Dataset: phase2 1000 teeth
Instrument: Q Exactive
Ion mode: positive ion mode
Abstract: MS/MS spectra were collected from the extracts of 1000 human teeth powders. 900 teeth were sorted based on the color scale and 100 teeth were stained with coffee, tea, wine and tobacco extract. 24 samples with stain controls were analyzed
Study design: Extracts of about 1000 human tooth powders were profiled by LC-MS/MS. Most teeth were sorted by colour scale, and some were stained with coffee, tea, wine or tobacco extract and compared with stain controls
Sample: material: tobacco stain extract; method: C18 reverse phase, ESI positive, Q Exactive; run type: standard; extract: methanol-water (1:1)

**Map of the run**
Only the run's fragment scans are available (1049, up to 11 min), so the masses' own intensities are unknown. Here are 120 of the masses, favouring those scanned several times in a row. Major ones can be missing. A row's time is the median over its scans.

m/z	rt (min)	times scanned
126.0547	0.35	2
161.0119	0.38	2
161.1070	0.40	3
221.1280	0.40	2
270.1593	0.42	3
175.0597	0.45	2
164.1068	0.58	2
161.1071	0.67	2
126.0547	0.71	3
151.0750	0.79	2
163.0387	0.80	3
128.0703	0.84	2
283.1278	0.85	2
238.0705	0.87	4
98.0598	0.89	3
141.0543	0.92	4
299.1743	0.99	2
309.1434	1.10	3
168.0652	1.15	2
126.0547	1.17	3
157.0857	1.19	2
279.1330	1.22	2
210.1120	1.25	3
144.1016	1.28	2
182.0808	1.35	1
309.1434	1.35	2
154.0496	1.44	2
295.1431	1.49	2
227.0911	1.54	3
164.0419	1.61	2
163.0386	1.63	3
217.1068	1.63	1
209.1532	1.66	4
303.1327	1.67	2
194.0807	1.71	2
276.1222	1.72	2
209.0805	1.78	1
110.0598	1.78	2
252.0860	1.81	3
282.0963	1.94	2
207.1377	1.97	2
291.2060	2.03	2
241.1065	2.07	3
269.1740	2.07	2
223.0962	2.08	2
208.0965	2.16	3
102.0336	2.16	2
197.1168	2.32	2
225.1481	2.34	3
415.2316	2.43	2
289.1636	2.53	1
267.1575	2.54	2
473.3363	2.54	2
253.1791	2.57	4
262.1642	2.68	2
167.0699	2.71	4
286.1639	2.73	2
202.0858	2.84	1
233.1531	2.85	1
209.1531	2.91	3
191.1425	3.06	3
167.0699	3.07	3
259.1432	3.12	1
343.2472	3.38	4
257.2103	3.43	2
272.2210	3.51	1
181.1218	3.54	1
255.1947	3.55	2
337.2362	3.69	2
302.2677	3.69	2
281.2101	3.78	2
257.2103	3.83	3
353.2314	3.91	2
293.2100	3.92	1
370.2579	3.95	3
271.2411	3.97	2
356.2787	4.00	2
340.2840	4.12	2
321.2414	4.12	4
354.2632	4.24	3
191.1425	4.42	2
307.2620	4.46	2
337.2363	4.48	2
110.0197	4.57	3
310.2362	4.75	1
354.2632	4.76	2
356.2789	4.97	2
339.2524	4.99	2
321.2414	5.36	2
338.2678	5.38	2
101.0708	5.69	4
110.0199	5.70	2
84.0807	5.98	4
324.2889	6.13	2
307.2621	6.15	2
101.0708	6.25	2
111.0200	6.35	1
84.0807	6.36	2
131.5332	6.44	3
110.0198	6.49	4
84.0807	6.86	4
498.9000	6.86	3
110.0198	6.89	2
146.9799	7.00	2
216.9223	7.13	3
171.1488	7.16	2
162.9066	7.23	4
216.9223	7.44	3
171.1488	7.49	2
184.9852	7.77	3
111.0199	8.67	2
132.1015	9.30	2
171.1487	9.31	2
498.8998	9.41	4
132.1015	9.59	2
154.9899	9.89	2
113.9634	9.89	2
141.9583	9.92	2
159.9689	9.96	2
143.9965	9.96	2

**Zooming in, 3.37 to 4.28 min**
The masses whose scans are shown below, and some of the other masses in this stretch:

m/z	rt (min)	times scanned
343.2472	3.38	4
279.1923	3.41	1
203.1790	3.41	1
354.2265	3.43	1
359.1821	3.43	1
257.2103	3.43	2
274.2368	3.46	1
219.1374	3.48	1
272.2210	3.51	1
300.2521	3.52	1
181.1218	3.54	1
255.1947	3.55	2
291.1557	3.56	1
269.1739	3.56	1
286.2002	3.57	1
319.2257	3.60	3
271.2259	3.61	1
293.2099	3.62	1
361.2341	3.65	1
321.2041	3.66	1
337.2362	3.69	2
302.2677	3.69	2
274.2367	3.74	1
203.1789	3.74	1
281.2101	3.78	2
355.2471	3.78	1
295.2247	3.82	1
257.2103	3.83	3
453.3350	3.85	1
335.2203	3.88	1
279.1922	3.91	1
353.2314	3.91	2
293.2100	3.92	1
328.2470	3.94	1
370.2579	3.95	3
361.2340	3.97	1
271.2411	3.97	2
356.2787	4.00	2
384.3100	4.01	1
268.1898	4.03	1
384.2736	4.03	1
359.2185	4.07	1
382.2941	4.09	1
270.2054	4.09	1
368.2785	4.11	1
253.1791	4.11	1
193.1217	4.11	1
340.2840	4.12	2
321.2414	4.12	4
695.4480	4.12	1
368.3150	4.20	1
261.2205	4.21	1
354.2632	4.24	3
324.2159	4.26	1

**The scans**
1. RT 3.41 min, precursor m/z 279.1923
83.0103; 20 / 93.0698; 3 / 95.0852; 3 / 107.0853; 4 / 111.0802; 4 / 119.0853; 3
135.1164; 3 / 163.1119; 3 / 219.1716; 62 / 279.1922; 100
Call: Ion formula C15H28NaO3+; adduct and structure open. This ion alone may not settle the call. (p = 0.96)

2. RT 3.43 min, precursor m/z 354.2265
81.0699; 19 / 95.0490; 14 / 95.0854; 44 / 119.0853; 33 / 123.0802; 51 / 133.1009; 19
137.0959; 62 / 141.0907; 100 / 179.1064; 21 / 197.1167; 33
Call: Fragments: 141.0907 C8H13O2+, 137.0959 C9H13O+, 123.0802 C8H11O+. C19H32NO5+; most likely C19H28O5 as [M+NH4]+. No structure assigned. (p = 0.99)

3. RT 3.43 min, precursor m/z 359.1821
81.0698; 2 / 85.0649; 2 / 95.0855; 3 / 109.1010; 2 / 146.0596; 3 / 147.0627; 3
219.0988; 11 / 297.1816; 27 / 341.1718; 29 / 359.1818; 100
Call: Comes out with scan 2, and the two masses fit one molecule, C19H28O5, as [M+NH4]+ there and [M+Na]+ here. That would make the ion C19H28NaO5+.

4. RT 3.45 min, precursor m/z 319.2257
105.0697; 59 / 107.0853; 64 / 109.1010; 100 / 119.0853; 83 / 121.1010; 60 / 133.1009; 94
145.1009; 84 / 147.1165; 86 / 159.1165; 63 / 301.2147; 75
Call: Assigned ions: 147.1165 C11H15+, 133.1009 C10H13+, 109.1010 C8H13+. Ion formula C20H31O3+; adduct and structure open. (p = 1.00)

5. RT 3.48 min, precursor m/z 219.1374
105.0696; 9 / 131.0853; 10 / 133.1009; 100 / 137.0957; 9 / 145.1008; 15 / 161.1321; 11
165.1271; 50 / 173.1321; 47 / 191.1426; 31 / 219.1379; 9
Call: Fragments: 191.1426 C13H19O+, 173.1321 C13H17+, 165.1271 C11H17O+, 161.1321 C12H17+, 145.1008 C11H13+, 133.1009 C10H13+. Ion formula C14H19O2+; adduct and structure open. (p = 1.00)

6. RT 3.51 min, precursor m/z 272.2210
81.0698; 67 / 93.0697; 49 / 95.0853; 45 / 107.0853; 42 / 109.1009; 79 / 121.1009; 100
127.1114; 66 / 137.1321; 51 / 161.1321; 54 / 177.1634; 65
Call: Assigned product ions: 127.1114 C8H15O+, 121.1009 C9H13+, 109.1009 C8H13+, 81.0698 C6H9+. Ion formula C15H30NO3+; adduct and structure open. (p = 1.00)

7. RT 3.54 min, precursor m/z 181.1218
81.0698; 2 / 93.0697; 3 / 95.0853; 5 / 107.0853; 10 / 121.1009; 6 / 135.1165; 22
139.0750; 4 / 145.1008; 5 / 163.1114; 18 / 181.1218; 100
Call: Peaks explained: 163.1114 C11H15O+, 135.1165 C10H15+, 107.0853 C8H11+. Putatively Dihydroactinidiolide (C11H16O2, [M+H]+): CC1(C)CCCC2(C)OC(=O)C=C12

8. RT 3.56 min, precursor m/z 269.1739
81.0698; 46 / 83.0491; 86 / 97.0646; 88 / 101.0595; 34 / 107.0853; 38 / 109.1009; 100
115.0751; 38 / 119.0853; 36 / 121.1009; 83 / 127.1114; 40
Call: Fragment formulas: 127.1114 C8H15O+, 121.1009 C9H13+, 109.1009 C8H13+, 97.0646 C6H9O+, 83.0491 C5H7O+, 81.0698 C6H9+. Ion formula C15H25O4+; adduct and structure open. (p = 1.00)

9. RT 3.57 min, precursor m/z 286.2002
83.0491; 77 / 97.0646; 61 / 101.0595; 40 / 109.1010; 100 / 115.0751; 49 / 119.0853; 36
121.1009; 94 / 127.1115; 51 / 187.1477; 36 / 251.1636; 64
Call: Assigned product ions: 251.1636 C15H23O3+, 121.1009 C9H13+, 109.1010 C8H13+, 83.0491 C5H7O+. Ion formula C15H28NO4+; adduct and structure open. (p = 0.93)

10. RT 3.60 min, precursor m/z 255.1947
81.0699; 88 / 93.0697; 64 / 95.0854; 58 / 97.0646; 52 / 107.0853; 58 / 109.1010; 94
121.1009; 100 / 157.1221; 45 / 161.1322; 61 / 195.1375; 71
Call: Fragments: 195.1375 C12H19O2+, 121.1009 C9H13+, 109.1010 C8H13+, 81.0699 C6H9+. Ion formula C15H27O3+; adduct and structure open. (p = 1.00)

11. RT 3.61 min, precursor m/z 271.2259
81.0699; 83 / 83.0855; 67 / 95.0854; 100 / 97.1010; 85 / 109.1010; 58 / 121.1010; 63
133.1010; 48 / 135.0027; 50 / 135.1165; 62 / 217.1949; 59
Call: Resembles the [M+H]+ spectrum of 12-Hydroxy lauric acid (O=C(O)CCCCCCCCCCCO, m/z 217.1798); the precursor differs by +C4H6. Likely C16H30O3, observed as [M+H]+. Treat the relationship as a lead only.

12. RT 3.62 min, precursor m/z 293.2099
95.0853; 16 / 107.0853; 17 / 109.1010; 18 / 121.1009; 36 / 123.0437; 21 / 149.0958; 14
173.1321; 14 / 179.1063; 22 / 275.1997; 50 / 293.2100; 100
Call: Assigned ions: 275.1997 C18H27O2+, 179.1063 C11H15O2+, 123.0437 C7H7O2+, 121.1009 C9H13+. Ion formula C18H29O3+; adduct and structure open. (p = 1.00)

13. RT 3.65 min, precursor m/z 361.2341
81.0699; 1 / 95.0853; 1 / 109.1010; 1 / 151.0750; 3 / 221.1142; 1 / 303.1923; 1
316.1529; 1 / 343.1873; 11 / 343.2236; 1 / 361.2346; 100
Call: Fragments: 303.1923 C17H28NaO3+, 151.0750 C9H11O2+, 95.0853 C7H11+. Best ion formula, uncertain: C20H34NaO4+.

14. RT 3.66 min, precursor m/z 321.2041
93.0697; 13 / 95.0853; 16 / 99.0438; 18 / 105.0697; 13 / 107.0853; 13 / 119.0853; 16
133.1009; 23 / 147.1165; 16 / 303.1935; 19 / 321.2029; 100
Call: Neutral losses: H2O to 303.1935. By mass alone: 147.1165 C11H15+, 133.1009 C10H13+, 119.0853 C9H11+, 99.0438 C5H7O2+, 95.0853 C7H11+. No formula scored well. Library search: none.

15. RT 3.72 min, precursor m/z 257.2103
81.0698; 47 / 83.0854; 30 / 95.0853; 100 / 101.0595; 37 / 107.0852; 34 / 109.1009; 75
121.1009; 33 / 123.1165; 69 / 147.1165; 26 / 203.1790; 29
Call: Assigned ions: 123.1165 C9H15+, 109.1009 C8H13+, 95.0853 C7H11+, 81.0698 C6H9+. Level 3: related to the [M+H-H2O]+ ion of Brassylic acid, O=C(O)CCCCCCCCCCCC(=O)O, with +C2H6 (+30.0470 Da). That gives C15H29O3+. Treat the relationship as a lead only.

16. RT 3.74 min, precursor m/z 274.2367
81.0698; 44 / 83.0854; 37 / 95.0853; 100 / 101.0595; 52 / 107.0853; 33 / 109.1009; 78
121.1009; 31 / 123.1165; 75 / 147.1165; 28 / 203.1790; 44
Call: Fragment formulas: 123.1165 C9H15+, 109.1009 C8H13+, 95.0853 C7H11+. C15H32NO3+; most likely C15H28O3 as [M+NH4]+. No structure assigned. (p = 0.95) Class: Prenol lipids.

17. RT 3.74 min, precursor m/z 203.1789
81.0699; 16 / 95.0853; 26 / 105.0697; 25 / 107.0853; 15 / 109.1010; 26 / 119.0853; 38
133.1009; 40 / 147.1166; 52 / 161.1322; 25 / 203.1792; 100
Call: Ion formula C15H23+; adduct and structure open. (p = 1.00)

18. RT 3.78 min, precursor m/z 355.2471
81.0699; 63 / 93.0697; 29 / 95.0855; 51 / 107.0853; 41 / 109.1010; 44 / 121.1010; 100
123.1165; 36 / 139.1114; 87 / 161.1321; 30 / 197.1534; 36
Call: Ion formula C20H35O5+; adduct and structure open. This ion alone may not settle the call. (p = 0.98)

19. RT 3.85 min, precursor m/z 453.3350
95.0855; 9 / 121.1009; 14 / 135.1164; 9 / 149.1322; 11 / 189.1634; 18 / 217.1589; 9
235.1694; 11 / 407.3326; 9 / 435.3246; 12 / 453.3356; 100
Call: Fragments: 189.1634 C14H21+, 121.1009 C9H13+. Ion formula C30H45O3+; adduct and structure open. (p = 1.00). Class: Prenol lipids.
Possible structures (probability): enoxolone, CC1(C(=O)O)CCC2(C)CCC3(C)C(=CC(=O)C4C5(C)CCC(O)C(C)(C)C5CCC43C)C2C1 as [M+H-H2O]+: 15%; CC1(C)CCC2(C(=O)O)CCC3(C)C(C(=O)C=C4C5(C)CC=CC(C)(C)C5CCC43C)C2C1 as [M+H]+: 7%; C=C(C)C1CCC2(C(=O)O)CCC3(C)C(CCC4C5(C)CCC(=O)C(C)(C)C5C(O)CC43C)C12 as [M+H-H2O]+: 6%; CC1(C(=O)O)CCC2(C)CCC3(C)C(=C2C1)CC(=O)C1C2(C)CC=CC(C)(C)C2CCC13C as [M+H]+ (in silico): 4%; something else: 68%

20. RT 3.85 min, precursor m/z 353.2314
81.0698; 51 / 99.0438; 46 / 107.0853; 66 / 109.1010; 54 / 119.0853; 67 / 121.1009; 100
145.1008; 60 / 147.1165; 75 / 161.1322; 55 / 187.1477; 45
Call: Fragments: 147.1165 C11H15+, 121.1009 C9H13+, 119.0853 C9H11+. Ion formula C20H33O5+; adduct and structure open. (p = 1.00)

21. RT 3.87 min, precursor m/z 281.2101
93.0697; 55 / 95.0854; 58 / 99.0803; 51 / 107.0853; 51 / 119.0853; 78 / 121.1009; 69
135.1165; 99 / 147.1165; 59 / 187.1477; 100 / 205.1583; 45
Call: Fragments: 187.1477 C14H19+, 147.1165 C11H15+, 135.1165 C10H15+, 121.1009 C9H13+, 119.0853 C9H11+, 95.0854 C7H11+. Level 3: related to the [M+H]+ ion of ilicic acid, C=C(C(=O)O)C1CCC2(C)CCCC(C)(O)C2C1, with +C2H4 (+28.0313 Da). So [M+H]+ of C17H28O3. The link is tentative.

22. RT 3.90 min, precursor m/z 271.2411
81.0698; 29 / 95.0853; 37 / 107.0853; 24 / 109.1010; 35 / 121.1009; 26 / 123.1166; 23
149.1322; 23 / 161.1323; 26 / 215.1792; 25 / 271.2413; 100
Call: Fragment formulas: 121.1009 C9H13+, 109.1010 C8H13+, 95.0853 C7H11+, 81.0698 C6H9+. Ion formula C20H31+; adduct and structure open. (p = 1.00)

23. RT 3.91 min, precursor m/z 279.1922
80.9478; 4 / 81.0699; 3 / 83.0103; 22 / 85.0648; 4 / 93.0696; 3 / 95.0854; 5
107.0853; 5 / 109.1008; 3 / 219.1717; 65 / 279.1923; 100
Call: Assigned ions: 219.1717 C13H24NaO+, 83.0103 C2H4NaO2+. C15H28NaO3+; most likely C15H28O3 as [M+Na]+. No structure assigned. (p = 0.93)

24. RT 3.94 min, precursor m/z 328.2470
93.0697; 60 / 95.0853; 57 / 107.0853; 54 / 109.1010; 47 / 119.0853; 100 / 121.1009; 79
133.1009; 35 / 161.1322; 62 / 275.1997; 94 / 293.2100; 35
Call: Assigned product ions: 275.1997 C18H27O2+, 161.1322 C12H17+, 121.1009 C9H13+, 119.0853 C9H11+, 95.0853 C7H11+, 93.0697 C7H9+. Ion formula C18H34NO4+; adduct and structure open. (p = 0.99)

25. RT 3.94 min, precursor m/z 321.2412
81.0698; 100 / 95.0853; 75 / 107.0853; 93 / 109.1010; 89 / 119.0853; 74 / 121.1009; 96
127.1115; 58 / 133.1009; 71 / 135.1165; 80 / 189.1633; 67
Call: Fragments: 121.1009 C9H13+, 107.0853 C8H11+, 81.0698 C6H9+. Ion formula C20H33O3+; adduct and structure open. (p = 1.00)

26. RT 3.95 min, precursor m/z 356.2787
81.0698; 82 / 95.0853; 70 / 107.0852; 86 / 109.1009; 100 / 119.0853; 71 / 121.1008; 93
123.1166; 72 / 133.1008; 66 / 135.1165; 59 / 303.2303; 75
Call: Fragments: 121.1008 C9H13+, 109.1009 C8H13+, 107.0852 C8H11+. Ion formula C20H38NO4+; adduct and structure open. (p = 1.00) Class: Prenol lipids.

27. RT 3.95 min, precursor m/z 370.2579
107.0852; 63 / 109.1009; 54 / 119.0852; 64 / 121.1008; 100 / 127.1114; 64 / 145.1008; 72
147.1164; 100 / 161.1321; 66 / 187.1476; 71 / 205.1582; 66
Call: Peaks explained: 147.1164 C11H15+, 121.1008 C9H13+. Ion formula C20H36NO5+; adduct and structure open. (p = 1.00)

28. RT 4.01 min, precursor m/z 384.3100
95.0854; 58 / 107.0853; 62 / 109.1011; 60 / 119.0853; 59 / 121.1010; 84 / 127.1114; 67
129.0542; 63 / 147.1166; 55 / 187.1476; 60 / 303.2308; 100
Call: Assigned product ions: 303.2308 C20H31O2+, 129.0542 C6H9O3+, 127.1114 C8H15O+, 121.1010 C9H13+. C22H42NO4+; most likely C22H38O4 as [M+NH4]+. No structure assigned. (p = 0.72)

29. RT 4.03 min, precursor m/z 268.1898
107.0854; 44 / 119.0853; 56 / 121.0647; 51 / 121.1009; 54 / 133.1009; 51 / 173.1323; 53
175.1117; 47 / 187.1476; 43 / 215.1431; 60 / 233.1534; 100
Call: Assigned product ions: 233.1534 C15H21O2+, 215.1431 C15H19O+, 119.0853 C9H11+. C15H26NO3+; most likely C15H22O3 as [M+NH4]+. No structure assigned. (p = 0.95)

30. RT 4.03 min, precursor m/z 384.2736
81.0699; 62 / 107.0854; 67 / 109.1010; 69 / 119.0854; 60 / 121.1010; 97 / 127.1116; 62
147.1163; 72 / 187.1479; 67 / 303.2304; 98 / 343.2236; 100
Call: Best ion formula, uncertain: C21H38NO5+. (p = 0.89)

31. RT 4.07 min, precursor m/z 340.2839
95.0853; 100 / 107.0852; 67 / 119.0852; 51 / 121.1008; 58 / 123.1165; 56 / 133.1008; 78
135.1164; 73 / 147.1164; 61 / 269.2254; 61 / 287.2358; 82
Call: Fragment formulas: 287.2358 C20H31O+, 95.0853 C7H11+. C20H38NO3+; most likely C20H34O3 as [M+NH4]+. No structure assigned. (p = 0.98)

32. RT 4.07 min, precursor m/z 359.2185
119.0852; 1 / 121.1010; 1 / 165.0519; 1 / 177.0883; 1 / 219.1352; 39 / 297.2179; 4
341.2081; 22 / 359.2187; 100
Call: Assigned ions: 341.2081 C20H30NaO3+, 297.2179 C19H30NaO+, 219.1352 C12H20NaO2+. C20H32NaO4+; most likely C20H32O4 as [M+Na]+. No structure assigned. (p = 0.98)

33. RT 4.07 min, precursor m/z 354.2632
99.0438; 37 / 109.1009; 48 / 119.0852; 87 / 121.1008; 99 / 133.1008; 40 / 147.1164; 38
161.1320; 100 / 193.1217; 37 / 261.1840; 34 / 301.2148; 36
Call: Fragments: 161.1320 C12H17+, 147.1164 C11H15+, 133.1008 C10H13+, 121.1008 C9H13+, 119.0852 C9H11+, 109.1009 C8H13+. Ion formula C20H36NO4+; adduct and structure open. (p = 1.00)

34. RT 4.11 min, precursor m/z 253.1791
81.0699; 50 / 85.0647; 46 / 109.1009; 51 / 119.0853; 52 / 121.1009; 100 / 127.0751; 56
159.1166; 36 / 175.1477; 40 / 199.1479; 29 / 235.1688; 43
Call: Fragments: 127.0751 C7H11O2+, 121.1009 C9H13+, 119.0853 C9H11+, 109.1009 C8H13+, 85.0647 C5H9O+, 81.0699 C6H9+. Ion formula C15H25O3+; adduct and structure open. (p = 1.00)

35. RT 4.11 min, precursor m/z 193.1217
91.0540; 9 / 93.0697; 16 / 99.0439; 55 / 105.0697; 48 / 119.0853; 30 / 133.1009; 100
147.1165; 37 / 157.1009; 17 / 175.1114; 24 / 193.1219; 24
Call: Fragments: 175.1114 C12H15O+, 147.1165 C11H15+, 133.1009 C10H13+, 119.0853 C9H11+, 105.0697 C8H9+, 99.0439 C5H7O2+. Ion formula C12H17O2+; adduct and structure open. (p = 1.00)

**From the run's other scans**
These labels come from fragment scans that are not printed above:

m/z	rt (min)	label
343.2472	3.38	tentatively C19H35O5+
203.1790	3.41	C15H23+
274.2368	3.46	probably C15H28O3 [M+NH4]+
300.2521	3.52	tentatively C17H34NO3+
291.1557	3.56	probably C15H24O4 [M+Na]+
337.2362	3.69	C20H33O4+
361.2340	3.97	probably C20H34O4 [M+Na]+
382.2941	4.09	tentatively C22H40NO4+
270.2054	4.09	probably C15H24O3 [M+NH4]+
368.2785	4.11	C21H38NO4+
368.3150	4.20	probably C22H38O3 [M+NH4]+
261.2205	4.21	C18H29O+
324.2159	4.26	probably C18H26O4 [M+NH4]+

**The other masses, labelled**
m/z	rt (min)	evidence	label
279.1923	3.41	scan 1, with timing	probably [M+Na]+ of the molecule that gives 274.2368 (C15H28O3)
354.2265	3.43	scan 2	probably C19H28O5 [M+NH4]+
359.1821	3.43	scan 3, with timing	probably [M+Na]+ of the molecule that gives 354.2265 (C19H28O5)
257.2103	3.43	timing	probably [M+H]+ of the molecule that gives 274.2368 (C15H28O3)
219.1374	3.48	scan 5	C14H19O2+
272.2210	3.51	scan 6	C15H30NO3+
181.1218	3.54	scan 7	putatively Dihydroactinidiolide, C11H16O2 [M+H]+
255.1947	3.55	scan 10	C15H27O3+
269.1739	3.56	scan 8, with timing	probably [M+H]+ of the molecule that gives 291.1557 (C15H24O4)
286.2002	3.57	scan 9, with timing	probably [M+NH4]+ of the molecule that gives 291.1557 (C15H24O4)
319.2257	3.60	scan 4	C20H31O3+
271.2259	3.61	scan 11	probably C16H30O3 [M+H]+
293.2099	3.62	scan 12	C18H29O3+
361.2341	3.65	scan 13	tentatively C20H34NaO4+
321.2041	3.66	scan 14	no label
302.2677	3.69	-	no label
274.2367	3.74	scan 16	probably C15H28O3 [M+NH4]+
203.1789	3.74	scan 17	C15H23+
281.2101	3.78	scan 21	probably C17H28O3 [M+H]+
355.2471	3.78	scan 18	probably C20H35O5+
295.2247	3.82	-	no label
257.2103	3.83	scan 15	C15H29O3+
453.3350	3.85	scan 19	C30H45O3+
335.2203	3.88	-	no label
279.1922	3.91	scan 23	probably C15H28O3 [M+Na]+
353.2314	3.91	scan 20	C20H33O5+
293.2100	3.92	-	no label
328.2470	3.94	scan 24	C18H34NO4+
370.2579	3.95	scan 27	C20H36NO5+
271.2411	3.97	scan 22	C20H31+
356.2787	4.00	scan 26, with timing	probably [M+NH4]+ of the molecule that gives 361.2340 (C20H34O4)
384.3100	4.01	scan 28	probably C22H38O4 [M+NH4]+
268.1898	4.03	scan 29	probably C15H22O3 [M+NH4]+
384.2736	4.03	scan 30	tentatively C21H38NO5+
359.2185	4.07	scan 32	probably C20H32O4 [M+Na]+
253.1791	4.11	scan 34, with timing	probably [M+H]+ of the molecule that gives 270.2054 (C15H24O3)
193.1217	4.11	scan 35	C12H17O2+
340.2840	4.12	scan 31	probably C20H34O3 [M+NH4]+
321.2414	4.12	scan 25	C20H33O3+
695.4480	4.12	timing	probably [2M+Na]+ of the molecule that gives 359.2185 (C20H32O4)
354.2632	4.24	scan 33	C20H36NO4+

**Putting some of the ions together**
- At 3.43 min, 2 masses probably come from one molecule, C19H28O5: 354.2265 [M+NH4]+ and 359.1821 [M+Na]+.
- At 3.46 min, 3 masses probably come from one molecule, C15H28O3: 274.2368 [M+NH4]+, 257.2103 [M+H]+ and 279.1923 [M+Na]+.
- At 3.56 min, 3 masses probably come from one molecule, C15H24O4: 291.1557 [M+Na]+, 269.1739 [M+H]+ and 286.2002 [M+NH4]+.
- At 3.97 min, 2 masses probably come from one molecule, C20H34O4: 361.2340 [M+Na]+ and 356.2787 [M+NH4]+.
- At 4.07 min, 2 masses probably come from one molecule, C20H32O4: 359.2185 [M+Na]+ and 695.4480 [2M+Na]+.
- At 4.09 min, 2 masses probably come from one molecule, C15H24O3: 270.2054 [M+NH4]+ and 253.1791 [M+H]+.